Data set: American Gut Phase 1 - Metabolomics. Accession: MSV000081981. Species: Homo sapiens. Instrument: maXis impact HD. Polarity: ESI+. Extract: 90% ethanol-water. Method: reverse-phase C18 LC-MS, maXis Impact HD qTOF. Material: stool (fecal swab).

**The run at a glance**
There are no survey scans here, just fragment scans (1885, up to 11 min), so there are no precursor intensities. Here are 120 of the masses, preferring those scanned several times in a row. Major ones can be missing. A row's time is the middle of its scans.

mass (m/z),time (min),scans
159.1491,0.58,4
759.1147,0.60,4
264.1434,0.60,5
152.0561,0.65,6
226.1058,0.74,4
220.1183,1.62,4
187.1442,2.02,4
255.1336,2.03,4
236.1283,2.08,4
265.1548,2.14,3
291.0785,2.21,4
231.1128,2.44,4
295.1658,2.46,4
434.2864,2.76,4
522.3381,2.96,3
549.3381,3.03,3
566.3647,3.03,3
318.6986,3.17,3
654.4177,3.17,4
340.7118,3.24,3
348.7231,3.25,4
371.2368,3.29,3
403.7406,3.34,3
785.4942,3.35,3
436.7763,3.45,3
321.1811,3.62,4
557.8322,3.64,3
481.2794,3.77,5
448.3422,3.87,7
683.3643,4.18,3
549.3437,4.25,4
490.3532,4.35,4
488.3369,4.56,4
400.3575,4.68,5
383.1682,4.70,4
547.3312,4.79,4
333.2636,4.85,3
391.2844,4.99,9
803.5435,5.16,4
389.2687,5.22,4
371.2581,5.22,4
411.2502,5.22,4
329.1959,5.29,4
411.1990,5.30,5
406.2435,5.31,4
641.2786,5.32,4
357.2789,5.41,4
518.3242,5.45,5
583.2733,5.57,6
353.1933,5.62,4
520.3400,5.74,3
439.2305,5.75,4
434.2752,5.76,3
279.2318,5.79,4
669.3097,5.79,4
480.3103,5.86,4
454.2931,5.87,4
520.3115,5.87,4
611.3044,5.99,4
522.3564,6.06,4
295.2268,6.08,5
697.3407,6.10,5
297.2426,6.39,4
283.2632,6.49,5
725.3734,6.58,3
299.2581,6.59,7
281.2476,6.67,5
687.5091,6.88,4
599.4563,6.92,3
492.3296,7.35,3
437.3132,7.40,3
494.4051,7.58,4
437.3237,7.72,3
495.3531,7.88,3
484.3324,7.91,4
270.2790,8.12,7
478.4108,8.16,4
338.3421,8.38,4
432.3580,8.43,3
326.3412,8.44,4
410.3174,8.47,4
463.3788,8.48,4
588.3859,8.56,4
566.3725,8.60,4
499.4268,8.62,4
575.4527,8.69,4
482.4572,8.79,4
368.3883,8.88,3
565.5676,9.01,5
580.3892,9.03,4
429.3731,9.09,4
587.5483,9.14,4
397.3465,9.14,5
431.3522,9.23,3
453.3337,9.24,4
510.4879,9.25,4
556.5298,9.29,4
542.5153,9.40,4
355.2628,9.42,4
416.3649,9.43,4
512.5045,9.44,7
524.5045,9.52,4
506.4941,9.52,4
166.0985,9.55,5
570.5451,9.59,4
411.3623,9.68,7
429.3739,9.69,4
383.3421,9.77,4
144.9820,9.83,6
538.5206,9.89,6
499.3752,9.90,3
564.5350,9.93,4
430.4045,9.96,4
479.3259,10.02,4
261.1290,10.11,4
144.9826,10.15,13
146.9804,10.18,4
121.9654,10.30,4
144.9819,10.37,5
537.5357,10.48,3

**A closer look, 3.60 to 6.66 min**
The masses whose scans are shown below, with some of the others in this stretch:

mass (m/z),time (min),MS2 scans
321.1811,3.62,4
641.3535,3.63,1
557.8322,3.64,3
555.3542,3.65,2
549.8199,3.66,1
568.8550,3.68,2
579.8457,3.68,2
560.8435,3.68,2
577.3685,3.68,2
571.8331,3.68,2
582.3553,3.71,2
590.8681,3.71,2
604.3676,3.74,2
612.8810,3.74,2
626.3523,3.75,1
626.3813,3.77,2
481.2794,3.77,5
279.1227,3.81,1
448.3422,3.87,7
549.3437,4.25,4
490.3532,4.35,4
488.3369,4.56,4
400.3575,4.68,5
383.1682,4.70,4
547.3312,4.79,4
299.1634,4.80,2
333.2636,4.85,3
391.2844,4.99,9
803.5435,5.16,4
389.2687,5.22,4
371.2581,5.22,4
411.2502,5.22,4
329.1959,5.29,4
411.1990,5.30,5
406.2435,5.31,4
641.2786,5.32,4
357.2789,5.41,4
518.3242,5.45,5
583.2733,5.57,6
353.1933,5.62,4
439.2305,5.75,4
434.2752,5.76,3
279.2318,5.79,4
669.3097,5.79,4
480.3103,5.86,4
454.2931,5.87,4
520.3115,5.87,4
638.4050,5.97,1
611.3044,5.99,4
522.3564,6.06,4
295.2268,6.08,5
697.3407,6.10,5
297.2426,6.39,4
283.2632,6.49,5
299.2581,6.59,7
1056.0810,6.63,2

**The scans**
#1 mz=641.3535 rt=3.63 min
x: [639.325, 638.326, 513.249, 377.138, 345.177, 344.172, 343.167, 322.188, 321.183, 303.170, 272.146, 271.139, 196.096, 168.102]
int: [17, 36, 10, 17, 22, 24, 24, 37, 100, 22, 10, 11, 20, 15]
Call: Tentative composition C34H49N4O8+. Another ion of the same compound would help confirm this.

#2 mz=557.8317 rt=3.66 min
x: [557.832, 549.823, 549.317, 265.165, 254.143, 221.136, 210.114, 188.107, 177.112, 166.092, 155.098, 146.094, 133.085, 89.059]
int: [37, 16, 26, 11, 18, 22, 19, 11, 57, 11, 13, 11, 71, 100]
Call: Low-mass fragments fit 89.059 C4H9O2+. Possible markers: 89.059 (polyethylene glycol unit).

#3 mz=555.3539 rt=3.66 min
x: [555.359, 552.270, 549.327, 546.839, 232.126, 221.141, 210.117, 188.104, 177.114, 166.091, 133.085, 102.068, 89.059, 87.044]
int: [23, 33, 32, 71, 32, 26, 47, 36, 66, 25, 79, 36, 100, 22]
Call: Tentative composition C30H51O9+. This scan alone may not settle the call.

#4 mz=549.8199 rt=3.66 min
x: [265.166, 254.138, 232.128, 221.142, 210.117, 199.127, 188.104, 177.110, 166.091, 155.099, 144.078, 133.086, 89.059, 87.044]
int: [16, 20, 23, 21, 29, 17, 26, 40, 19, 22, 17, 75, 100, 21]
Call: Low-mass fragments fit 133.086 C6H13O3+, 89.059 C4H9O2+, 87.044 C4H7O2+. Possible markers: 133.086 (polyethylene glycol unit), 89.059 (polyethylene glycol unit).

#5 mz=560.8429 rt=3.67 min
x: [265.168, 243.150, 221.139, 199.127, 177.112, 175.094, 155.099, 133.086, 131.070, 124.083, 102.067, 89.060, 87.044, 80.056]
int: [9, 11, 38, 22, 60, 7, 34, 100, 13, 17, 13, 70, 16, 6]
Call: Low-mass fragments fit 133.086 C6H13O3+, 131.070 C6H11O3+, 89.060 C4H9O2+, 87.044 C4H7O2+. Possible markers: 133.086 (polyethylene glycol unit), 89.060 (polyethylene glycol unit).

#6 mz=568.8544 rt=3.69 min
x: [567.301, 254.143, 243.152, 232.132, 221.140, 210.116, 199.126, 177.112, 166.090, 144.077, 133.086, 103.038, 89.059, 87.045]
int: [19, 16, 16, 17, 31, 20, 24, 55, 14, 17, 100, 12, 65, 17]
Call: Low-mass fragments fit 144.077 C5H10N3O2+, 133.086 C6H13O3+, 103.038 C4H7O3+, 89.059 C4H9O2+. Possible markers: 133.086 (polyethylene glycol unit), 89.059 (polyethylene glycol unit).

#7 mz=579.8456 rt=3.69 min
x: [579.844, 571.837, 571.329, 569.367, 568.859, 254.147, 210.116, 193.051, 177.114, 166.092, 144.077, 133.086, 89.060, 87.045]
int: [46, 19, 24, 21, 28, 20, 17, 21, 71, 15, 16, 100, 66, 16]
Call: Low-mass fragments fit 133.086 C6H13O3+, 89.060 C4H9O2+. Possible markers: 133.086 (polyethylene glycol unit), 89.060 (polyethylene glycol unit).

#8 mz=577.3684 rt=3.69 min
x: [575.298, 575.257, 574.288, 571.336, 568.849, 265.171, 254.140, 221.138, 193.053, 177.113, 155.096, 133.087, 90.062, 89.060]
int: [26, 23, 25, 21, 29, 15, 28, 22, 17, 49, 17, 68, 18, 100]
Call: Low-mass fragments fit 89.060 C4H9O2+. Possible markers: 89.060 (polyethylene glycol unit).

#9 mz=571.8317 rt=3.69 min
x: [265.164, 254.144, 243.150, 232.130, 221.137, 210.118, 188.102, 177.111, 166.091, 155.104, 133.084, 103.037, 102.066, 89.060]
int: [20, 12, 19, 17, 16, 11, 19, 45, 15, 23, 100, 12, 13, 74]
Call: Low-mass fragments fit 89.060 C4H9O2+. Possible markers: 89.060 (polyethylene glycol unit).

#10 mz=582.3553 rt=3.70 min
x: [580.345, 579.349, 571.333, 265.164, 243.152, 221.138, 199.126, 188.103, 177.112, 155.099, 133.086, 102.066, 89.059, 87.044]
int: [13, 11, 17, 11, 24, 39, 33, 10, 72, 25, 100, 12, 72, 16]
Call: Low-mass fragments fit 133.086 C6H13O3+, 102.066 C3H8N3O+, 89.059 C4H9O2+, 87.044 C4H7O2+. Possible markers: 133.086 (polyethylene glycol unit), 89.059 (polyethylene glycol unit).

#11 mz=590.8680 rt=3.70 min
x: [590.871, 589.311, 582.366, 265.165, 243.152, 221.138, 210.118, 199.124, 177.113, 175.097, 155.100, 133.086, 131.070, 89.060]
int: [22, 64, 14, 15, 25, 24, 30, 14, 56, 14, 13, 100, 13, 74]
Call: Low-mass fragments fit 133.086 C6H13O3+, 131.070 C6H11O3+, 89.060 C4H9O2+. Possible markers: 133.086 (polyethylene glycol unit), 89.060 (polyethylene glycol unit).

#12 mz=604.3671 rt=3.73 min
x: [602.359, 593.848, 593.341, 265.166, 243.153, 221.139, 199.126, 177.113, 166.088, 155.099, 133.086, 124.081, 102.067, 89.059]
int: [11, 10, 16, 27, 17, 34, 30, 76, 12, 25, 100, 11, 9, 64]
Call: Tentative composition C30H54NO11+. This scan alone may not settle the call.

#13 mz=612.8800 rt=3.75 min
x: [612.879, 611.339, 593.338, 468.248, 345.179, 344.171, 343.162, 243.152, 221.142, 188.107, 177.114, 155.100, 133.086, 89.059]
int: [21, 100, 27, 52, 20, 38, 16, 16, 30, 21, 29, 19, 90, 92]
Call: Low-mass fragments fit 133.086 C6H13O3+, 89.059 C4H9O2+. Possible markers: 133.086 (polyethylene glycol unit), 89.059 (polyethylene glycol unit).

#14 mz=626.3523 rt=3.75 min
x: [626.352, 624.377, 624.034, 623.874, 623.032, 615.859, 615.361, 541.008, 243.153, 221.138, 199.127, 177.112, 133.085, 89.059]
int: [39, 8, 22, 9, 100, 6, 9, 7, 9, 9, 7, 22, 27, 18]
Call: Tentative composition C30H53NNaO11+. Another ion of the same compound would help confirm this. Some main peaks are unassigned, so the spectrum may be mixed.

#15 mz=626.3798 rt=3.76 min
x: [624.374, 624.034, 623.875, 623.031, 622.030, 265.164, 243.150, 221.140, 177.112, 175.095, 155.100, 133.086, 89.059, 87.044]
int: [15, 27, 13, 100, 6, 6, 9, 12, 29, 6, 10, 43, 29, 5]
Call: Low-mass fragments fit 133.086 C6H13O3+, 89.059 C4H9O2+. Possible markers: 133.086 (polyethylene glycol unit), 89.059 (polyethylene glycol unit).

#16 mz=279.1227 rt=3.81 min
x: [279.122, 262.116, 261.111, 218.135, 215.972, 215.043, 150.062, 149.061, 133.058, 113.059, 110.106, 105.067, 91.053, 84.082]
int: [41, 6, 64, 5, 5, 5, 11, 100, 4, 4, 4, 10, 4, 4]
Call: Tentative composition C15H19O5+. This scan alone may not settle the call.

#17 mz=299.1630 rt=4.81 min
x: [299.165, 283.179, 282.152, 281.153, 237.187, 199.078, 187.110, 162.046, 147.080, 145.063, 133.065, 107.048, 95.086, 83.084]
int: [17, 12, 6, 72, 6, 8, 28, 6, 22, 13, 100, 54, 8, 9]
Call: The ion is C19H23O3+. This scan alone may not settle the call.

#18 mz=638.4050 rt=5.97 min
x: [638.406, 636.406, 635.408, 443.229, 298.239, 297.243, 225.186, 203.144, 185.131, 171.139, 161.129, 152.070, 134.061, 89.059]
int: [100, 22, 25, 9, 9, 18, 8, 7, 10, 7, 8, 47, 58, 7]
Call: Tentative composition C38H56NO7+.

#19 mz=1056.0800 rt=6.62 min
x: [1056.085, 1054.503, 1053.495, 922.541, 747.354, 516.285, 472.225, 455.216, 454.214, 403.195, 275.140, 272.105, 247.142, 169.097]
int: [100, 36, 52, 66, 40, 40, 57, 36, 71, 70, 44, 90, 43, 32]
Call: Low-mass fragments fit 169.097 C8H13N2O2+.

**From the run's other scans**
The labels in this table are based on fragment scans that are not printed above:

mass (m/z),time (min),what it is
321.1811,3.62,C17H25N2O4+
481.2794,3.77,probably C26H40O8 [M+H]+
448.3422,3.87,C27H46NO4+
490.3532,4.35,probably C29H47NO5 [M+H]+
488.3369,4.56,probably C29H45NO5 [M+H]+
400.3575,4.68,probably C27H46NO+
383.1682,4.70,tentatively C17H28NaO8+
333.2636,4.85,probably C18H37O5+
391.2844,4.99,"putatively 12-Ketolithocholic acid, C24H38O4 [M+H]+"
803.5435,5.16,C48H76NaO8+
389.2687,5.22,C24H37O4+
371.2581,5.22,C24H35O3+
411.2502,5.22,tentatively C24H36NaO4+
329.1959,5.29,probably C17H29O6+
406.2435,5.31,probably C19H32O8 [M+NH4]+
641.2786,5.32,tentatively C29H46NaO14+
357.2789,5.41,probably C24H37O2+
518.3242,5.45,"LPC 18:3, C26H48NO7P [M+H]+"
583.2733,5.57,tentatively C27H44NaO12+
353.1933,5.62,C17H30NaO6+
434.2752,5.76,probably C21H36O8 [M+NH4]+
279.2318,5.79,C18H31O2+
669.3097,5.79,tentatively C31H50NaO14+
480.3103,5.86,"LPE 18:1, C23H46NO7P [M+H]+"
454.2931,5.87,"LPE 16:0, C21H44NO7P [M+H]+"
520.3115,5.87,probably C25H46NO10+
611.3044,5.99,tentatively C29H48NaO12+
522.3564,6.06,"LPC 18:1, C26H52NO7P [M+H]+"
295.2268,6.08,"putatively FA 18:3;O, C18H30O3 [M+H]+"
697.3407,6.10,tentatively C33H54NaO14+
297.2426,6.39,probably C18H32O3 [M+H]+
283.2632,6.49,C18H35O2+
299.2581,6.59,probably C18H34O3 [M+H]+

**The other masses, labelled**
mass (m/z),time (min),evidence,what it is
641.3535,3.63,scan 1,tentatively C34H49N4O8+
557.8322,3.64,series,"likely an ethoxylated polymer, in a series with steps of C2H4O"
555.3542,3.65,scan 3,"tentatively C30H51O9+, in a PEG-type series, so probably a contaminant"
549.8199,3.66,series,"likely an ethoxylated polymer, in a series with steps of C2H4O"
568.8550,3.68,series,"likely an ethoxylated polymer, in a series with steps of C2H4O"
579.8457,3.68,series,"likely an ethoxylated polymer, in a series with steps of C2H4O"
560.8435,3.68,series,"likely an ethoxylated polymer, in a series with steps of C2H4O"
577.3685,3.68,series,"likely an ethoxylated polymer, in a series with steps of C2H4O"
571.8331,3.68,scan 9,no label
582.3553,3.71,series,"likely an ethoxylated polymer, in a series with steps of C2H4O"
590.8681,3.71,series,"likely an ethoxylated polymer, in a series with steps of C2H4O"
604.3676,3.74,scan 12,"tentatively C30H54NO11+, in a PEG-type series, so probably a contaminant"
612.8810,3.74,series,"likely an ethoxylated polymer, in a series with steps of C2H4O"
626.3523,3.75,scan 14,tentatively C30H53NNaO11+ (the spectrum may be mixed)
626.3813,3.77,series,"likely an ethoxylated polymer, in a series with steps of C2H4O"
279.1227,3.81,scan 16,tentatively C15H19O5+
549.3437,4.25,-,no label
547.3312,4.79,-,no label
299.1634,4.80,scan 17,probably C19H23O3+
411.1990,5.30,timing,probably [M+Na]+ of the molecule that gives 406.2435 (C19H32O8)
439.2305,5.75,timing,probably [M+Na]+ of the molecule that gives 434.2752 (C21H36O8)
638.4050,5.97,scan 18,tentatively C38H56NO7+
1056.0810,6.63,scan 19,no label

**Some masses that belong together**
- At 5.31 min, 2 masses probably come from one molecule, C19H32O8: 406.2435 [M+NH4]+ and 411.1990 [M+Na]+.
- At 5.76 min, 2 masses probably come from one molecule, C21H36O8: 434.2752 [M+NH4]+ and 439.2305 [M+Na]+.